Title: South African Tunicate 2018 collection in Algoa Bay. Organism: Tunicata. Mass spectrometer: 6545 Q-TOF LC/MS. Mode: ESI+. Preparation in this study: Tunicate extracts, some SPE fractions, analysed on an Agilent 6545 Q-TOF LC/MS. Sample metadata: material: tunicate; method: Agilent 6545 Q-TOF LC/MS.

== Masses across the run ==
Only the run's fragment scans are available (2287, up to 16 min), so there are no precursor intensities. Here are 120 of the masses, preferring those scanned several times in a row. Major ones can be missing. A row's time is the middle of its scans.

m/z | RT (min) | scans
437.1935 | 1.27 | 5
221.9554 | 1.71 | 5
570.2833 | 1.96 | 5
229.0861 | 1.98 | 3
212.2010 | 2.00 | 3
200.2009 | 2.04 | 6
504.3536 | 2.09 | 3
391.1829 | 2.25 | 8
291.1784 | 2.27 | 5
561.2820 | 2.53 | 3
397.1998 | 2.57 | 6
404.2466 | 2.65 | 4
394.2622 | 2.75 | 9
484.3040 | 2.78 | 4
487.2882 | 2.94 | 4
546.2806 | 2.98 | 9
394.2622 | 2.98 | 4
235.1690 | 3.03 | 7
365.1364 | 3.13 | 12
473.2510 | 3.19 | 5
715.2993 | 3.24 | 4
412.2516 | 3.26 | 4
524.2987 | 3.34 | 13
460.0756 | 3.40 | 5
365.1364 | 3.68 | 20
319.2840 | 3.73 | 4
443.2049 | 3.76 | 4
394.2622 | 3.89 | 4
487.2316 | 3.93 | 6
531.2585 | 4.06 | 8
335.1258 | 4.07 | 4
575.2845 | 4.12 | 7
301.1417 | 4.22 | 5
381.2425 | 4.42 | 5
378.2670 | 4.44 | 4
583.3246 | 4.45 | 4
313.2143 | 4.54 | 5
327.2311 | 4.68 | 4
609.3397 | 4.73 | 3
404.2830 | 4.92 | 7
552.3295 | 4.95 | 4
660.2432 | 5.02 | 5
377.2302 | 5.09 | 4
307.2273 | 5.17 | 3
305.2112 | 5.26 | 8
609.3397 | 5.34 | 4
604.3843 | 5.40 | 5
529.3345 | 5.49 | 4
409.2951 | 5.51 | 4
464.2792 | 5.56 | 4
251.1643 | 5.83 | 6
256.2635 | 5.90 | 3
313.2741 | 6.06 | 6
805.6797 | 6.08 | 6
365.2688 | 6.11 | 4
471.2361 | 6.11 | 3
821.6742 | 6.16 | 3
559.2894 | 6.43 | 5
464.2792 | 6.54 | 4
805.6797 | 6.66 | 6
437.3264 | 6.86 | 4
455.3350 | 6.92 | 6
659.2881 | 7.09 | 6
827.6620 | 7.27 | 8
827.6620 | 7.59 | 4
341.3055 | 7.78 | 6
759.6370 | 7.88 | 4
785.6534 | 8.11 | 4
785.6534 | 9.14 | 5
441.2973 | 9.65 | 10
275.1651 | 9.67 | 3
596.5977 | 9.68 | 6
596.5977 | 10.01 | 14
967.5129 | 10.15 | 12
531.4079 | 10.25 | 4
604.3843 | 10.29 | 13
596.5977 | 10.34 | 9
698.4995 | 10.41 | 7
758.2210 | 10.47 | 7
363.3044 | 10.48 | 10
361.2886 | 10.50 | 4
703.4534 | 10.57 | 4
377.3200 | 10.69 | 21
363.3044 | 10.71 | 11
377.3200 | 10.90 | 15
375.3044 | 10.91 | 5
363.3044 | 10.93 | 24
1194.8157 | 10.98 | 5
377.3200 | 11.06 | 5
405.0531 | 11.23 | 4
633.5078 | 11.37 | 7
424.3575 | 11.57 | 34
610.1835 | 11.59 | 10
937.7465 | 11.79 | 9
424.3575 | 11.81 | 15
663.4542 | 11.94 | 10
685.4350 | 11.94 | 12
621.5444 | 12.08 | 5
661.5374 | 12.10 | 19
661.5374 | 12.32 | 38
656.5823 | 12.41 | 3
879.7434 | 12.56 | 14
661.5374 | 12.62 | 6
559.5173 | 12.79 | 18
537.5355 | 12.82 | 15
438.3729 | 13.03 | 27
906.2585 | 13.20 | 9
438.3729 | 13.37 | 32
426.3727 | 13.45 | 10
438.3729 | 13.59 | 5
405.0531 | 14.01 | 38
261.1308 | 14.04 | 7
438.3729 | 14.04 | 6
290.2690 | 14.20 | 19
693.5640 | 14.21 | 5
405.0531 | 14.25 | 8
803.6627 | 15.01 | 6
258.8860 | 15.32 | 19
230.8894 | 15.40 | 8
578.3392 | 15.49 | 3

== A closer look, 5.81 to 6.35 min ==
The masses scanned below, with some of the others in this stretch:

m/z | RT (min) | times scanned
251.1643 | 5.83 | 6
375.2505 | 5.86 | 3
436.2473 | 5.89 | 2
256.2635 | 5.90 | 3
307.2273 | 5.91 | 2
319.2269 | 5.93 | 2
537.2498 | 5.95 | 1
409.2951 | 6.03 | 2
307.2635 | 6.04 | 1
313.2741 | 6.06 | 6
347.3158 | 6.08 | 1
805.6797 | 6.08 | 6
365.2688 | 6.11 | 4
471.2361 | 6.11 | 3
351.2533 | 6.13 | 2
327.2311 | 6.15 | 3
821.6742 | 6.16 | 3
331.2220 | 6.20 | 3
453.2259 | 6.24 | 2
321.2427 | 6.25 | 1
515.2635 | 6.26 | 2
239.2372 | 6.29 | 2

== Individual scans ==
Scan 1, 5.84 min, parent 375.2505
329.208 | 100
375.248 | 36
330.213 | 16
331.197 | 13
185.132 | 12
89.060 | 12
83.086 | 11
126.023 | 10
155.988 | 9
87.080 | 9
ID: Best ion formula, uncertain: C21H36NaO4+. Confidence 0.59.
Structure candidates for C21H36O4 [M+Na]+, most likely first: 0.13 CCCCCC(C)(O)C=CC1CCC(=O)C1CCCCCCC(=O)O | 0.87 something else
Peaks: 83.086 = C6H11+ | 87.080 = C5H11O+ | 185.132 = C14H17+ | 329.208 = C19H30NaO3+ | 375.248 = C21H36NaO4+ precursor

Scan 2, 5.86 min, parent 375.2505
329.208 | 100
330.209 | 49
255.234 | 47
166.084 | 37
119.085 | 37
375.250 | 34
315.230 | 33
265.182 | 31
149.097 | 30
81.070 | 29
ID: Best ion formula, uncertain: C21H36NaO4+.

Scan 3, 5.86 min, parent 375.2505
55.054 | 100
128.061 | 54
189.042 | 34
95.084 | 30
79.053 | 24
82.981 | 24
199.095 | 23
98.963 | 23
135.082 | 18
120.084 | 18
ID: Best ion formula, uncertain: C21H36NaO4+. Confidence 0.63.
Peaks: 55.054 = C4H7+ | 79.053 = C6H7+ | 128.061 = C10H8+•

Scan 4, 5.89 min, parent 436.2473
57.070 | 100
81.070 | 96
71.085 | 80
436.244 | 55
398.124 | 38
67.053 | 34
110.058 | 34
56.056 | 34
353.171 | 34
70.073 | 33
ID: By mass alone: 81.070 C6H9+, 71.085 C5H11+, 57.070 C4H9+.

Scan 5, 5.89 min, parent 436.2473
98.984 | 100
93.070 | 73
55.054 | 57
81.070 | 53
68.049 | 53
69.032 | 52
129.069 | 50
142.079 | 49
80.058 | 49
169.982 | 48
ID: By mass alone: 129.069 C10H9+, 93.070 C7H9+, 81.070 C6H9+, 68.049 C4H6N+, 55.054 C4H7+.

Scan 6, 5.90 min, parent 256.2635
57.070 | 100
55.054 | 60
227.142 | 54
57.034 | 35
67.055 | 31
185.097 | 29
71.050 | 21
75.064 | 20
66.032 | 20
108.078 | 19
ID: The ion is C16H34NO+. Confidence 0.95.
Peaks: 55.054 = C4H7+ | 57.034 = C3H5O+ | 57.070 = C4H9+ | 67.055 = C5H7+ | 71.050 = C4H7O+

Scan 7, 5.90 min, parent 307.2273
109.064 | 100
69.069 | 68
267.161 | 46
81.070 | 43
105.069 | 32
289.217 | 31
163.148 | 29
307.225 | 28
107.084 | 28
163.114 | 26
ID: The ion is C19H31O3+. Confidence 0.98.
Peaks: 69.069 = C5H9+ | 81.070 = C6H9+ | 105.069 = C8H9+ | 109.064 = C7H9O+ | 163.148 = C12H19+ | 289.217 = C19H29O2+ | 307.225 = C19H31O3+ precursor

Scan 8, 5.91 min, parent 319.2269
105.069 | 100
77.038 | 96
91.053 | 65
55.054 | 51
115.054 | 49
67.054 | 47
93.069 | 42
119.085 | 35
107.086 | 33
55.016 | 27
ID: The ion is C20H31O3+. Confidence 1.00.
Peaks: 55.054 = C4H7+ | 67.054 = C5H7+ | 77.038 = C6H5+ | 91.053 = C7H7+ | 93.069 = C7H9+ | 105.069 = C8H9+ | 107.086 = C8H11+ | 115.054 = C9H7+ | 119.085 = C9H11+

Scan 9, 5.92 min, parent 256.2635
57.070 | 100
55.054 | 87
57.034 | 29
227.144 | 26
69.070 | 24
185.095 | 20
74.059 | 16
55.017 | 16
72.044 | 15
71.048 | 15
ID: Ion C16H34NO+, likely [M+H]+ of C16H33NO; structure open. Confidence 0.95.
Structure candidates for C16H33NO [M+H]+, most likely first: 0.08 Palmitamide, CCCCCCCCCCCCCCCC(N)=O | 0.92 something else
Peaks: 55.017 = C3H3O+ | 55.054 = C4H7+ | 57.034 = C3H5O+ | 57.070 = C4H9+ | 69.070 = C5H9+ | 71.048 = C4H7O+ | 72.044 = C3H6NO+

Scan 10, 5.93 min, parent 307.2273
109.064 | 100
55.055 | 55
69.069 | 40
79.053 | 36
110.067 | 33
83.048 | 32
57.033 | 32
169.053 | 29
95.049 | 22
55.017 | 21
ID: Best ion formula, uncertain: C19H31O3+. Confidence 0.81.
Peaks: 55.055 = C4H7+ | 57.033 = C3H5O+ | 69.069 = C5H9+ | 79.053 = C6H7+ | 95.049 = C6H7O+ | 109.064 = C7H9O+

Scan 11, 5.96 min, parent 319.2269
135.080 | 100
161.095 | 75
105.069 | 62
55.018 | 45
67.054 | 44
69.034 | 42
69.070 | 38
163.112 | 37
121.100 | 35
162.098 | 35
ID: The ion is C20H31O3+. Confidence 0.99.
Peaks: 55.018 = C3H3O+ | 67.054 = C5H7+ | 69.034 = C4H5O+ | 69.070 = C5H9+ | 121.100 = C9H13+ | 135.080 = C9H11O+ | 161.095 = C11H13O+ | 163.112 = C11H15O+

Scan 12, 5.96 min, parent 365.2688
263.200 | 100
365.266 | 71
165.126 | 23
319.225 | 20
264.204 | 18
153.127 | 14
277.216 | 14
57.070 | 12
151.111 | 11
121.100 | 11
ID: Best ion formula, uncertain: C22H37O4+. Confidence 0.81.
Structure candidates for C22H36O4 [M+H]+, most likely first: 0.13 CCC(C)C(=O)OCCCC(=O)OC1(C(C)C)C2CC3CC(C2)CC1C3 | 0.04 2-hydroxy-5-methoxy-3-pentadecyl[1,4]benzoquinone, CCCCCCCCCCCCCCCC1=C(O)C(=O)C=C(OC)C1=O | 0.04 CCCC(C)C1(OC(=O)COC(=O)C(C)CC)C2CC3CC(C2)CC1C3 | 0.03 CCC(C)C(=O)OCC(=O)OC1(C(CC)CC)C2CC3CC(C2)CC1C3 | 0.76 something else
Peaks: 57.070 = C4H9+ | 121.100 = C9H13+ | 151.111 = C10H15O+ | 153.127 = C10H17O+ | 263.200 = C17H27O2+ | 277.216 = C18H29O2+ | 319.225 = C20H31O3+ | 365.266 = C22H37O4+ precursor

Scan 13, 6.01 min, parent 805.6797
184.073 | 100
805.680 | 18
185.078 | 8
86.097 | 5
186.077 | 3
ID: Best ion formula, uncertain: C45H94N2O7P+. Confidence 0.74.
Peaks: 86.097 = C5H12N+ | 184.073 = C5H15NO4P+ | 805.680 = C45H94N2O7P+ precursor

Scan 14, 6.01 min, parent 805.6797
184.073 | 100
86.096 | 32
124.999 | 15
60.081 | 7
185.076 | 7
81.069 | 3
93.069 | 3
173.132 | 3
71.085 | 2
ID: Best ion formula, uncertain: C45H94N2O7P+. Confidence 0.74.
Peaks: 60.081 = C3H10N+ | 86.096 = C5H12N+ | 124.999 = C2H6O4P+ | 184.073 = C5H15NO4P+

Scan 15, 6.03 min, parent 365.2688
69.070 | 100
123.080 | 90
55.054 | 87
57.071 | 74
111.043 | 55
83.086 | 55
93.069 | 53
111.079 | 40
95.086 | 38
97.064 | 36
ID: Ion C22H37O4+, likely [M+H]+ of C22H36O4; structure open. Confidence 0.88.
Peaks: 55.054 = C4H7+ | 57.071 = C4H9+ | 69.070 = C5H9+ | 83.086 = C6H11+ | 93.069 = C7H9+ | 95.086 = C7H11+ | 97.064 = C6H9O+ | 111.043 = C6H7O2+ | 123.080 = C8H11O+

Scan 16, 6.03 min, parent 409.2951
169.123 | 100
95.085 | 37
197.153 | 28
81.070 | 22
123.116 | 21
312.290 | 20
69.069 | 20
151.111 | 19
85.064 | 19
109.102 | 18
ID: The ion is C24H41O5+. Confidence 0.97.
Structure candidates for C24H40O5 [M+H]+, most likely first: 0.17 Tasnemoxide A, CC1=C(CCC(C)(O)C=CCC2(C)CCC(C(C)C(=O)O)OO2)C(C)(C)CCC1 | 0.04 Negombatoperoxide a, CC(=CCCC1(C)CCC(C(C)C(=O)O)OO1)CCC12OC1(C)CCCC2(C)C | 0.03 C=C1CCCC(C)(C)C1(O)CCC(C)=CCCC1(C)CCC(C(C)C(=O)O)OO1 | 0.76 something else
Peaks: 81.070 = C6H9+ | 85.064 = C5H9O+ | 95.085 = C7H11+ | 109.102 = C8H13+ | 123.116 = C9H15+ | 151.111 = C10H15O+ | 169.123 = C10H17O2+ | 197.153 = C12H21O2+

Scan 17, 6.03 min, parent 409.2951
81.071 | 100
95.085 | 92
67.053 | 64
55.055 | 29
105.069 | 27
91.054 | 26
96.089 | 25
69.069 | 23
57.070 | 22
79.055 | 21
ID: The ion is C24H41O5+. Confidence 0.99.
Peaks: 55.055 = C4H7+ | 57.070 = C4H9+ | 69.069 = C5H9+ | 79.055 = C6H7+ | 81.071 = C6H9+ | 91.054 = C7H7+ | 95.085 = C7H11+ | 105.069 = C8H9+

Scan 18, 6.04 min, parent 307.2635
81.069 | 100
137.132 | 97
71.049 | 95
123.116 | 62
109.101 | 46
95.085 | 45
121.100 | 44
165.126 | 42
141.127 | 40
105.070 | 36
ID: The ion is C20H35O2+. Confidence 0.99.
Peaks: 71.049 = C4H7O+ | 81.069 = C6H9+ | 95.085 = C7H11+ | 105.070 = C8H9+ | 109.101 = C8H13+ | 123.116 = C9H15+ | 137.132 = C10H17+ | 141.127 = C9H17O+ | 165.126 = C11H17O+

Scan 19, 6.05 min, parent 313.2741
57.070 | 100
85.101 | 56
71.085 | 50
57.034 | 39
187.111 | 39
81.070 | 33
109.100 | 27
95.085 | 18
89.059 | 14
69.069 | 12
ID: Probably MG 16:0, C19H38O4, as [M+H-H2O]+. Confidence 0.88.
Peaks: 57.034 = C3H5O+ | 57.070 = C4H9+ | 69.069 = C5H9+ | 71.085 = C5H11+ | 81.070 = C6H9+ | 85.101 = C6H13+ | 95.085 = C7H11+

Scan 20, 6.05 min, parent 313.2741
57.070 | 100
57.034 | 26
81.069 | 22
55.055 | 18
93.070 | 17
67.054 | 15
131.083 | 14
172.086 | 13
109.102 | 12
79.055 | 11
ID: The ion is C19H37O3+. Confidence 0.91.
Peaks: 55.055 = C4H7+ | 57.034 = C3H5O+ | 57.070 = C4H9+ | 67.054 = C5H7+ | 79.055 = C6H7+ | 81.069 = C6H9+ | 93.070 = C7H9+

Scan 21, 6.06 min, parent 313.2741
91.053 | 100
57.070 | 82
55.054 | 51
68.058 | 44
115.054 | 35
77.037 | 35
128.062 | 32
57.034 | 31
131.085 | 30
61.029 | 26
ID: Best ion formula, uncertain: C19H37O3+.

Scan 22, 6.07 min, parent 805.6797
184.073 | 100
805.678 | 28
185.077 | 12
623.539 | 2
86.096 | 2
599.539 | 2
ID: Best ion formula, uncertain: C45H94N2O7P+. Confidence 0.74.
Peaks: 184.073 = C5H15NO4P+ | 805.678 = C45H94N2O7P+ precursor

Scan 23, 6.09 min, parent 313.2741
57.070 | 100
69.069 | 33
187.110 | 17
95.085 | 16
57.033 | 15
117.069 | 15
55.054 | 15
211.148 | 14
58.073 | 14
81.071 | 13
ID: The ion is C19H37O3+. Confidence 0.91.
Peaks: 55.054 = C4H7+ | 57.033 = C3H5O+ | 57.070 = C4H9+ | 69.069 = C5H9+ | 95.085 = C7H11+ | 117.069 = C9H9+

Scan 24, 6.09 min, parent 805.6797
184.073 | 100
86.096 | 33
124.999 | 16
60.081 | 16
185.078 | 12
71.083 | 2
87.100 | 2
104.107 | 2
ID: Best ion formula, uncertain: C45H94N2O7P+. Confidence 0.74.
Peaks: 60.081 = C3H10N+ | 86.096 = C5H12N+ | 124.999 = C2H6O4P+ | 184.073 = C5H15NO4P+

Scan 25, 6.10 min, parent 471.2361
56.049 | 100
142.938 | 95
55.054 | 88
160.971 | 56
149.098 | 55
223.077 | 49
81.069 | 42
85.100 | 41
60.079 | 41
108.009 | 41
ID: By mass alone: 56.049 C3H6N+, 55.054 C4H7+.

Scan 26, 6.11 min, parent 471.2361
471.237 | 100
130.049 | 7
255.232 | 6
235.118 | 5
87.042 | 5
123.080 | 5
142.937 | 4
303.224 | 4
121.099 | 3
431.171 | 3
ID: By mass alone: 130.049 C5H8NO3+.

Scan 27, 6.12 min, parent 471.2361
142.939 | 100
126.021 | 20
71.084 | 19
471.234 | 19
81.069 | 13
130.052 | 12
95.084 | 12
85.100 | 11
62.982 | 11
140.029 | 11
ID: By mass alone: 81.069 C6H9+.

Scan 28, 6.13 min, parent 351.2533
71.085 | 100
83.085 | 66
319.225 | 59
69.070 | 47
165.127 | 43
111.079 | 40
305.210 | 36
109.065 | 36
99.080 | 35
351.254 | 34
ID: Best ion formula, uncertain: C21H35O4+. Confidence 0.89.
Peaks: 69.070 = C5H9+ | 71.085 = C5H11+ | 83.085 = C6H11+ | 99.080 = C6H11O+ | 109.065 = C7H9O+ | 165.127 = C11H17O+ | 305.210 = C19H29O3+ | 319.225 = C20H31O3+ | 351.254 = C21H35O4+ precursor

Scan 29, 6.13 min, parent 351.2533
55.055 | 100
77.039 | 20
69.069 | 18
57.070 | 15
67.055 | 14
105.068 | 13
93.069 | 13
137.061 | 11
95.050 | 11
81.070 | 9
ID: Tentatively 10-Gingerol, CCCCCCCCCC(O)CC(=O)CCc1ccc(O)c(OC)c1 or a related isomer (C21H34O4, [M+H]+). Confidence 0.61.
Peaks: 55.055 = C4H7+ | 57.070 = C4H9+ | 67.055 = C5H7+ | 69.069 = C5H9+ | 77.039 = C6H5+ | 81.070 = C6H9+ | 93.069 = C7H9+ | 95.050 = C6H7O+

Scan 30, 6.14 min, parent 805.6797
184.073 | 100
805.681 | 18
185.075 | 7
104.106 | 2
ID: Best ion formula, uncertain: C45H94N2O7P+. Confidence 0.74.
Peaks: 184.073 = C5H15NO4P+ | 805.681 = C45H94N2O7P+ precursor

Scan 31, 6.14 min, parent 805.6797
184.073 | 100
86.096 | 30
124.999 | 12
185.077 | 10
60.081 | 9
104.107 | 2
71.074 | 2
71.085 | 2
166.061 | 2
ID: Best ion formula, uncertain: C45H94N2O7P+. Confidence 0.74.
Peaks: 60.081 = C3H10N+ | 86.096 = C5H12N+ | 124.999 = C2H6O4P+ | 184.073 = C5H15NO4P+

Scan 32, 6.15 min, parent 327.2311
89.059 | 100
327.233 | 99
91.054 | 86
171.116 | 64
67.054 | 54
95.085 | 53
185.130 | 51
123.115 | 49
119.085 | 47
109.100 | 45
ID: Best ion formula, uncertain: C22H31O2+. Confidence 0.58.
Peaks: 67.054 = C5H7+ | 91.054 = C7H7+ | 95.085 = C7H11+ | 119.085 = C9H11+ | 171.116 = C13H15+ | 327.233 = C22H31O2+ precursor

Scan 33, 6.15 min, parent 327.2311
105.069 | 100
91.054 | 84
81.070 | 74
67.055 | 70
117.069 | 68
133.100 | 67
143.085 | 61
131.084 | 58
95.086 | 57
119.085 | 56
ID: Best ion formula, uncertain: C22H31O2+. Confidence 0.85.
Peaks: 67.055 = C5H7+ | 81.070 = C6H9+ | 91.054 = C7H7+ | 95.086 = C7H11+ | 105.069 = C8H9+ | 117.069 = C9H9+ | 119.085 = C9H11+ | 133.100 = C10H13+ | 143.085 = C11H11+

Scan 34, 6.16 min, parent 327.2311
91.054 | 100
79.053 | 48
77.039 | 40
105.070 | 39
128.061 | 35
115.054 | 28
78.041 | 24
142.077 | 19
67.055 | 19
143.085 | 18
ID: Ion C22H31O2+, likely [M+H]+ of C22H30O2; structure open. Confidence 0.82.
Peaks: 67.055 = C5H7+ | 77.039 = C6H5+ | 79.053 = C6H7+ | 91.054 = C7H7+ | 105.070 = C8H9+ | 115.054 = C9H7+ | 128.061 = C10H8+• | 142.077 = C11H10+• | 143.085 = C11H11+

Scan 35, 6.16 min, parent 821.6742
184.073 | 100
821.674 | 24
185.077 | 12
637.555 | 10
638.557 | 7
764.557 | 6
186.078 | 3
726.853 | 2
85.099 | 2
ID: The ion is C45H94N2O8P+. Confidence 0.99. Likely class: Glycerophospholipids.
Peaks: 184.073 = C5H15NO4P+ | 637.555 = C36H78O6P+ | 821.674 = C45H94N2O8P+ precursor

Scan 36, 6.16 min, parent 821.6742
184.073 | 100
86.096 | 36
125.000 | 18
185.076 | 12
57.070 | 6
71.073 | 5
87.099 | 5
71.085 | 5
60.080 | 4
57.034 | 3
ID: Best ion formula, uncertain: C45H94N2O8P+. Confidence 0.79.
Peaks: 57.070 = C4H9+ | 71.085 = C5H11+ | 86.096 = C5H12N+ | 125.000 = C2H6O4P+ | 184.073 = C5H15NO4P+

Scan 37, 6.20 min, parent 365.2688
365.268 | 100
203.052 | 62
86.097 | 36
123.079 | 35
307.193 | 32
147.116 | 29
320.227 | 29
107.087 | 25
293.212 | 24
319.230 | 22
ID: By mass alone: 147.116 C11H15+, 86.097 C5H12N+.

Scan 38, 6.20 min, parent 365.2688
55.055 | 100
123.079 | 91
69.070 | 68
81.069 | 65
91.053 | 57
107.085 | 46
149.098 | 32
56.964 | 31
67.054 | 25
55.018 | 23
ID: The ion is C22H37O4+. Confidence 0.99.
Peaks: 55.018 = C3H3O+ | 55.055 = C4H7+ | 67.054 = C5H7+ | 69.070 = C5H9+ | 81.069 = C6H9+ | 91.053 = C7H7+ | 107.085 = C8H11+

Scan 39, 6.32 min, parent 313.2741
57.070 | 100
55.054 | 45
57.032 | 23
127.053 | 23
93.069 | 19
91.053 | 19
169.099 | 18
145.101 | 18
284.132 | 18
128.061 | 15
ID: The ion is C19H37O3+. Confidence 0.96.
Peaks: 55.054 = C4H7+ | 57.070 = C4H9+ | 91.053 = C7H7+ | 145.101 = C11H13+

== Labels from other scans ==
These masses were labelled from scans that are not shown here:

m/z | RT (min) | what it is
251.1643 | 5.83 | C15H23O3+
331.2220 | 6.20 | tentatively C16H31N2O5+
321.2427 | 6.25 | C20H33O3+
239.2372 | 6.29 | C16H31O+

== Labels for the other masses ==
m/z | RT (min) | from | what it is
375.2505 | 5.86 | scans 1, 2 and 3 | tentatively C21H36NaO4+
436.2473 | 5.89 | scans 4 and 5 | unknown
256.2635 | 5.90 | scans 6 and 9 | probably C16H33NO [M+H]+
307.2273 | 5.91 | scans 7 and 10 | C19H31O3+
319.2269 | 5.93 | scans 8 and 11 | C20H31O3+
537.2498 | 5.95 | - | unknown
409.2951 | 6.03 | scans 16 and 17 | C24H41O5+
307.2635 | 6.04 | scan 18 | C20H35O2+
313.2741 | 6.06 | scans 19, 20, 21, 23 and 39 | likely MG 16:0, C19H38O4 [M+H-H2O]+
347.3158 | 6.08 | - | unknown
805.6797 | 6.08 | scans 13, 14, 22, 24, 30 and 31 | tentatively C45H94N2O7P+
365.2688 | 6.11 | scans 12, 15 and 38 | probably C22H36O4 [M+H]+
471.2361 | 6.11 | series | probably an ethoxylated polymer, one of a series 44.026 Da apart in neutral mass
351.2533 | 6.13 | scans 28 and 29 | tentatively 10-Gingerol or an isomer, C21H34O4 [M+H]+
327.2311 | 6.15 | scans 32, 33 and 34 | probably C22H30O2 [M+H]+
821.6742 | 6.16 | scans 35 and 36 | C45H94N2O8P+
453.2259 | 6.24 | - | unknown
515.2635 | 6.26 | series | probably an ethoxylated polymer, one of a series 44.026 Da apart in neutral mass